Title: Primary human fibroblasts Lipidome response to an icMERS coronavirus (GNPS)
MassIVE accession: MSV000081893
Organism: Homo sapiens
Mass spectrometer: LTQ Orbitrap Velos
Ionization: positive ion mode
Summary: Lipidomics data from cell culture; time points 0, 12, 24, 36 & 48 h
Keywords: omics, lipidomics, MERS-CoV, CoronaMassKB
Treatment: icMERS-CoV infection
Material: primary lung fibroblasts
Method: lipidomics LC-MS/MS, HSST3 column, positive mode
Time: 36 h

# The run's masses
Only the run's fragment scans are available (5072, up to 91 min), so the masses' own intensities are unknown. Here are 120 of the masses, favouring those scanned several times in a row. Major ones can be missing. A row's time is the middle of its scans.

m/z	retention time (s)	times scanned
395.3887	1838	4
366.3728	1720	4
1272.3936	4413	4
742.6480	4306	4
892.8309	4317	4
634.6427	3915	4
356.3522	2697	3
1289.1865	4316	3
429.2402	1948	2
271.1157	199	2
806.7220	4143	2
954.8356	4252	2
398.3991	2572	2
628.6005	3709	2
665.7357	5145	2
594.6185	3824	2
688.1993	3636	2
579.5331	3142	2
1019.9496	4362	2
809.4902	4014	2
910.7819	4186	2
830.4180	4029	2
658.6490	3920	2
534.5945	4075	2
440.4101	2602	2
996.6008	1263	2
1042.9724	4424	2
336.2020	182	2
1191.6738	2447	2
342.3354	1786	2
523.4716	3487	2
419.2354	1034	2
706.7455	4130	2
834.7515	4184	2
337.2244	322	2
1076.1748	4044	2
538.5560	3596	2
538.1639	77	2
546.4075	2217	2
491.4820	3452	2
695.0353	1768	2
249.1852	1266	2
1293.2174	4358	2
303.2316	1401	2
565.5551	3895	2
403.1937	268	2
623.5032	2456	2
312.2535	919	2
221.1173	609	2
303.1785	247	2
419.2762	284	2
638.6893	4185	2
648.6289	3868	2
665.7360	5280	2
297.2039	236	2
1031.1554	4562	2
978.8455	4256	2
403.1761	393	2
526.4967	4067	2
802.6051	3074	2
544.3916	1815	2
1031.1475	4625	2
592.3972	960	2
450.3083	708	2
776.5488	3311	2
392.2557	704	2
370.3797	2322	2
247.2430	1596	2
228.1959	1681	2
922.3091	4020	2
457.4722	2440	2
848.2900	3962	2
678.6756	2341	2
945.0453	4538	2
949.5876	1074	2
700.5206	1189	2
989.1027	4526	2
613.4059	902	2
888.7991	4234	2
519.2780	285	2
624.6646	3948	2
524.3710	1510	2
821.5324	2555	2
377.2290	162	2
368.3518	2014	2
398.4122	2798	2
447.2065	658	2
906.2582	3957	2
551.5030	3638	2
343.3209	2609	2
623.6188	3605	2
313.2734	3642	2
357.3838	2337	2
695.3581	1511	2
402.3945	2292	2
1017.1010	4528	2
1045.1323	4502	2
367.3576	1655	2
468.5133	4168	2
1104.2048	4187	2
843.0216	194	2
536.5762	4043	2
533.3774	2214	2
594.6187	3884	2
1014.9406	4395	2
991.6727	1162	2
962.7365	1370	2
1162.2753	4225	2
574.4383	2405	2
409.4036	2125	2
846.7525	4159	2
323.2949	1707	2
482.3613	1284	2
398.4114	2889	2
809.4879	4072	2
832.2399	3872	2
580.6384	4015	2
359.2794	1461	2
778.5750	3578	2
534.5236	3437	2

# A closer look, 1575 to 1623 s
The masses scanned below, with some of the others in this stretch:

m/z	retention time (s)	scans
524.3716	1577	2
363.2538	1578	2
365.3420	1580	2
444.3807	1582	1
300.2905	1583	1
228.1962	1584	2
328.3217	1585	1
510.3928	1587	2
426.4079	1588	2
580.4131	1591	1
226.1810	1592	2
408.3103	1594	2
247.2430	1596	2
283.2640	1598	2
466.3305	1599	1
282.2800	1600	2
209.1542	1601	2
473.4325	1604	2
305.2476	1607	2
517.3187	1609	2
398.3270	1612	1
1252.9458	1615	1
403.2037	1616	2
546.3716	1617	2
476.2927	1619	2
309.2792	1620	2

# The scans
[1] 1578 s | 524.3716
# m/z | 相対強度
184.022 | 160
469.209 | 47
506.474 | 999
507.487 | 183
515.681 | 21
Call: The ion is C26H55NO7P+. This scan alone may not settle the call. Some main peaks are unassigned, so the spectrum may be mixed.

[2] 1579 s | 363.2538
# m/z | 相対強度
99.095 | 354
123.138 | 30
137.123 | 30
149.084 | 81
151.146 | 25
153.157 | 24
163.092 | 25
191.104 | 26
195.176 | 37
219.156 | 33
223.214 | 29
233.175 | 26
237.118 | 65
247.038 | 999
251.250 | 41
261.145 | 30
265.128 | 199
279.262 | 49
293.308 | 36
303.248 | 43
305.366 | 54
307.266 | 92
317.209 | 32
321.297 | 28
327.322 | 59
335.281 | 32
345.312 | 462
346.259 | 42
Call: The ion is C22H35O4+. This scan alone may not settle the call. Some main peaks are unassigned, so the spectrum may be mixed.

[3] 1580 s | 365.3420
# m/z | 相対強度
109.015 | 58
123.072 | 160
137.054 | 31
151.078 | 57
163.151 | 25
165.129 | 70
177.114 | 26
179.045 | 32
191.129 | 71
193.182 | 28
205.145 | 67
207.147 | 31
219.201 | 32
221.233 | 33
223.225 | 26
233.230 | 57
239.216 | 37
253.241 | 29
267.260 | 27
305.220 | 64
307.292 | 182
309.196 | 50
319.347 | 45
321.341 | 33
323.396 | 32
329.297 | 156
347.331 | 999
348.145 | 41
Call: Likely formula C24H44O2 ([M+H]+, ion C24H45O2+). Confidence 0.72.
Ranked candidates for C24H44O2 [M+H]+:
tCFA15, CC1=C(CCCCCCCCCCCCCCCO)C(C)(C)CCC1=O (10%)
something else (90%)
Fragment ions:
347.331 C24H43O+

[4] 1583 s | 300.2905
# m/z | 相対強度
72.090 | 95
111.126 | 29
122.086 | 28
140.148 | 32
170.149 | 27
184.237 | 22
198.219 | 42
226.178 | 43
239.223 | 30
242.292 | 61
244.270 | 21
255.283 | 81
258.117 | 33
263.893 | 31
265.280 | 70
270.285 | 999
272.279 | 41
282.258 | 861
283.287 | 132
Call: Ion formula probably C18H38NO2+.

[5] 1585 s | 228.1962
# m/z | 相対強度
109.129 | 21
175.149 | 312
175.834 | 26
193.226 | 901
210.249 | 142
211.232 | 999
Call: Ion formula probably C13H26NO2+. This scan alone may not settle the call. Some main peaks are unassigned, so the spectrum may be mixed.

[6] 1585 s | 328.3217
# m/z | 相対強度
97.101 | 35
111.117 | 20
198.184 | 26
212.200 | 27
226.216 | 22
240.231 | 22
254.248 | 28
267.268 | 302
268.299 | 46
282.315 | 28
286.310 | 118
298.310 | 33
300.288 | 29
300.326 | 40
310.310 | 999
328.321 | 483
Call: [M+H]+ of C20H41NO2; a weak lead is NAE 18:0, CCCCCCCCCCCCCCCCCC(=O)NCCO or something close to it. Confidence 0.57.
Ranked candidates for C20H41NO2 [M+H]+:
NAE 18:0, CCCCCCCCCCCCCCCCCC(=O)NCCO (17%)
N-(hydroxymethyl)-N-methyloctadecanamide, CCCCCCCCCCCCCCCCCC(=O)N(C)CO (7%)
something else (76%)
Fragment ions:
328.321 C20H42NO2+ precursor
310.310 C20H40NO+
300.326 C19H42NO+
286.310 C18H40NO+
268.299 C18H38N+
267.268 C18H35O+

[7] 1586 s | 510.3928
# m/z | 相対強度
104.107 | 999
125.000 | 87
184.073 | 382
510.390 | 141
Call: Likely the lipid LPC O-18:0 (C26H56NO6P, [M+H]+). Confidence 0.76.
Fragment ions:
510.390 C26H57NO6P+ precursor
184.073 C5H15NO4P+
125.000 C2H6O4P+
104.107 C5H14NO+

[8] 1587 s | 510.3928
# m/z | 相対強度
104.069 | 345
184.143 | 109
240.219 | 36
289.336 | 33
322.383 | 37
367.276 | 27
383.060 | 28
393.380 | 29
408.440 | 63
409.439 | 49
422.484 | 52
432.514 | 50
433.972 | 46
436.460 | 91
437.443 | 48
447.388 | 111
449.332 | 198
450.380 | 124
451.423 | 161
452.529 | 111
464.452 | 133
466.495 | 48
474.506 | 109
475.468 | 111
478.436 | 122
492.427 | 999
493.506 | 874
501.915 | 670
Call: The ion is C26H57NO6P+. This scan alone may not settle the call. Some main peaks are unassigned, so the spectrum may be mixed.

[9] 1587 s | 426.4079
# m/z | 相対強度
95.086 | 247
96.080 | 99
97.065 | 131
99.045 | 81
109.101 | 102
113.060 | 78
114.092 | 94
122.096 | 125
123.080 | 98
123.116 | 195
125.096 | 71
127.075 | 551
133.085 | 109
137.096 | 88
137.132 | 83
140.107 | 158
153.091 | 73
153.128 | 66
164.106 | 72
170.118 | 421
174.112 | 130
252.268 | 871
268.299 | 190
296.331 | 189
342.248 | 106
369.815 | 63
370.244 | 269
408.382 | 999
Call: By mass alone: 153.128 C10H17O+, 137.132 C10H17+, 123.116 C9H15+, 122.096 C8H12N+, 114.092 C6H12NO+, 113.060 C6H9O2+, 109.101 C8H13+, 99.045 C5H7O2+, 96.080 C6H10N+, 95.086 C7H11+. No confident formula. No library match.

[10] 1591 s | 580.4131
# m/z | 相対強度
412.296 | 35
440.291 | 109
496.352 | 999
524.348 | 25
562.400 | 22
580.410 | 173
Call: Ion formula probably C35H54N3O4+. Confidence 0.64.
Fragment ions:
580.410 C35H54N3O4+ precursor
496.352 C30H46N3O3+
440.291 C26H38N3O3+

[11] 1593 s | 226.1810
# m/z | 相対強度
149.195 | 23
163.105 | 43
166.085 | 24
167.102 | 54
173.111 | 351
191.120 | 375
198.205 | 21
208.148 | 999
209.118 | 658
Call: The ion is C13H24NO2+. This scan alone may not settle the call. Some main peaks are unassigned, so the spectrum may be mixed.

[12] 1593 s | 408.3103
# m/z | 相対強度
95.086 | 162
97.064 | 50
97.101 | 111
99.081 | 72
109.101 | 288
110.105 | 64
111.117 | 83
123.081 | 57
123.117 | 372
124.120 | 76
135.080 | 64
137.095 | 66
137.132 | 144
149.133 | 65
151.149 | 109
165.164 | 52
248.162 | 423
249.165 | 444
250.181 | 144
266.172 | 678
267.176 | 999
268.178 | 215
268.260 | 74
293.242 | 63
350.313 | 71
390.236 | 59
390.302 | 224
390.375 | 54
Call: Ion formula probably C24H42NO4+. This scan alone may not settle the call.

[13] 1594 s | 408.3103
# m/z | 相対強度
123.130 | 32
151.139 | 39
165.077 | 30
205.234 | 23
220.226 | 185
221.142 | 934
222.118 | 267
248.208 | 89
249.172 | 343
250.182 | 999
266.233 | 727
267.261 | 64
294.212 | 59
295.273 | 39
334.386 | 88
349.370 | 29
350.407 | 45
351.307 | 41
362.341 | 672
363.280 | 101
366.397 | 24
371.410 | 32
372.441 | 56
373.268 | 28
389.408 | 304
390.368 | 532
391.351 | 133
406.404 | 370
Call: Ion formula probably C24H42NO4+.

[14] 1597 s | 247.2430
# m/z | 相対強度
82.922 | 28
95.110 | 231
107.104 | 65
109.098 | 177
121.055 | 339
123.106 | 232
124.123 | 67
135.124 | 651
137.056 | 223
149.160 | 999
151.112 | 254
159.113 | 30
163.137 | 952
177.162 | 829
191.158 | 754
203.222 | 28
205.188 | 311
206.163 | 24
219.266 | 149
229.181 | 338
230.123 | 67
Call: The ion is C18H31+. This scan alone may not settle the call. Some main peaks are unassigned, so the spectrum may be mixed.

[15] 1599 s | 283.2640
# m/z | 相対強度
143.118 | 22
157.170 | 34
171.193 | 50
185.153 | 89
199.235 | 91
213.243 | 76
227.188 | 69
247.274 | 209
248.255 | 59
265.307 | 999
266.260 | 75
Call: The ion is C18H35O2+. This scan alone may not settle the call. Some main peaks are unassigned, so the spectrum may be mixed.

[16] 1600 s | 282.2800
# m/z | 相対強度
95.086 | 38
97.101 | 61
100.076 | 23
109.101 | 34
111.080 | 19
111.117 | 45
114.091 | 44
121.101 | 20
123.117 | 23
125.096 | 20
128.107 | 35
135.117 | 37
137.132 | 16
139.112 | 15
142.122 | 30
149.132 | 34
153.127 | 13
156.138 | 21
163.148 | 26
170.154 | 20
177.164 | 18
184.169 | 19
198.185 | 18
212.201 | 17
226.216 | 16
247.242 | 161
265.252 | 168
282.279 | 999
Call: Tentatively the lipid FA 18:1 amide (C18H35NO, [M+H]+). Confidence 0.61.
Fragment ions:
282.279 C18H36NO+ precursor
265.252 C18H33O+
247.242 C18H31+
226.216 C14H28NO+
212.201 C13H26NO+
198.185 C12H24NO+
184.169 C11H22NO+
170.154 C10H20NO+
156.138 C9H18NO+
153.127 C10H17O+
149.132 C11H17+
142.122 C8H16NO+
139.112 C9H15O+
137.132 C10H17+
135.117 C10H15+
128.107 C7H14NO+
125.096 C8H13O+
123.117 C9H15+
121.101 C9H13+
114.091 C6H12NO+
111.117 C8H15+
111.080 C7H11O+
109.101 C8H13+
100.076 C5H10NO+
97.101 C7H13+
95.086 C7H11+

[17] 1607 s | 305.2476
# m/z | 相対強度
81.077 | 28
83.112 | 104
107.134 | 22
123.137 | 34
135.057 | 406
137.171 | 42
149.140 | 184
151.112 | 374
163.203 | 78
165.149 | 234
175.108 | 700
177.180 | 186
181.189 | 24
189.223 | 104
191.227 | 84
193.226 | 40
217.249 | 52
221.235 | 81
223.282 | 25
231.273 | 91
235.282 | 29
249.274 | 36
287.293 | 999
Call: The ion is C20H33O2+. This scan alone may not settle the call. Some main peaks are unassigned, so the spectrum may be mixed.

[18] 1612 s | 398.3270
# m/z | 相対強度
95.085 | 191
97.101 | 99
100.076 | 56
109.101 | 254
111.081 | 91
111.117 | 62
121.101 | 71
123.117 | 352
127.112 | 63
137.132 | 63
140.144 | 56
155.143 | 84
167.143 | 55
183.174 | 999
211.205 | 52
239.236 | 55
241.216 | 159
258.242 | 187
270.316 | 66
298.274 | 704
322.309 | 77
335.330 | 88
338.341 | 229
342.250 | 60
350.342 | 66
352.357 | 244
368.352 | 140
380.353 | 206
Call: Ion formula probably C23H44NO4+. Confidence 0.78.
Fragment ions:
322.309 C21H40NO+
298.274 C18H36NO2+
270.316 C18H40N+
258.242 C15H32NO2+
241.216 C15H29O2+
239.236 C16H31O+
211.205 C14H27O+
183.174 C12H23O+
167.143 C11H19O+
155.143 C10H19O+
140.144 C9H18N+
137.132 C10H17+
127.112 C8H15O+
123.117 C9H15+
121.101 C9H13+
111.117 C8H15+
111.081 C7H11O+
109.101 C8H13+
100.076 C5H10NO+
97.101 C7H13+
95.085 C7H11+

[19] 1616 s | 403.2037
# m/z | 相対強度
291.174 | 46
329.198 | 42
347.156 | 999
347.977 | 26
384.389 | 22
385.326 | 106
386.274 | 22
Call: Candidate ion formulas, none certain: C23H32O4P+, score 0.18. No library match.

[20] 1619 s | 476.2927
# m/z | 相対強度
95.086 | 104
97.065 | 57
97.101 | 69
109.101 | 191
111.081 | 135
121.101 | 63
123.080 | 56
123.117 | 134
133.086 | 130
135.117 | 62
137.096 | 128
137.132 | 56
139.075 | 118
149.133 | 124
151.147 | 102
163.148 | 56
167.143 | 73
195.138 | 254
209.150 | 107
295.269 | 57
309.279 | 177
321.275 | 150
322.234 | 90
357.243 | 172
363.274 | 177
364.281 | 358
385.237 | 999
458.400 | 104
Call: By mass alone: 163.148 C12H19+, 151.147 C11H19+, 149.133 C11H17+, 137.132 C10H17+, 135.117 C10H15+, 123.117 C9H15+, 121.101 C9H13+, 109.101 C8H13+, 97.101 C7H13+, 97.065 C6H9O+, 95.086 C7H11+. No confident formula. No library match.

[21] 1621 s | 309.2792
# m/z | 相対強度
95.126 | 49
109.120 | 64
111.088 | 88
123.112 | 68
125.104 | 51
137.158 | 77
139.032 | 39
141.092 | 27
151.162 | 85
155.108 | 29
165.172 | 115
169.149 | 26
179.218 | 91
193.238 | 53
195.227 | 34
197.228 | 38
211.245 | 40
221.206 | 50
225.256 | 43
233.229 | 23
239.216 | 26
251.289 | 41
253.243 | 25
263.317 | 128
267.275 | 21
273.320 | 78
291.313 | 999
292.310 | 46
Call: Ion formula probably C20H37O2+. Some main peaks are unassigned, so the spectrum may be mixed.

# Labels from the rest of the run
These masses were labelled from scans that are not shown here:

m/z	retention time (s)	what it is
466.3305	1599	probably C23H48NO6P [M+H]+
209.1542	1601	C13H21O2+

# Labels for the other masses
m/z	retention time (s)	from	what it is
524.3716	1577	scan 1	probably C26H55NO7P+ (the spectrum may be mixed)
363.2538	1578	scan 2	probably C22H35O4+ (the spectrum may be mixed)
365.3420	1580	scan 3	probably C24H44O2 [M+H]+
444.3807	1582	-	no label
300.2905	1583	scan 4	tentatively C18H38NO2+
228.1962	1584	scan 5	tentatively C13H26NO2+ (the spectrum may be mixed)
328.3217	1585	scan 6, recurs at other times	tentatively NAE 18:0 or an isomer, C20H41NO2 [M+H]+ (perhaps background, or a peak's tail)
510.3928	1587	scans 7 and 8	likely LPC O-18:0, C26H56NO6P [M+H]+
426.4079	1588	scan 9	no label
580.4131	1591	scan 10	tentatively C35H54N3O4+
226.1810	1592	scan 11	probably C13H24NO2+ (the spectrum may be mixed)
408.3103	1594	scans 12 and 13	tentatively C24H42NO4+
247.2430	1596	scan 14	probably C18H31+ (the spectrum may be mixed)
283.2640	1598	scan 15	probably C18H35O2+ (the spectrum may be mixed)
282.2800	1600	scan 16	tentatively FA 18:1 amide, C18H35NO [M+H]+, usually a lab contaminant
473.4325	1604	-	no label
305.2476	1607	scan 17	probably C20H33O2+ (the spectrum may be mixed)
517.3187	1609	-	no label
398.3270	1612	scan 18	tentatively C23H44NO4+
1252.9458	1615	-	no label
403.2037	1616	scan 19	no label
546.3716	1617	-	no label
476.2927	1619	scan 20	no label
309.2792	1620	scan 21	tentatively C20H37O2+ (the spectrum may be mixed)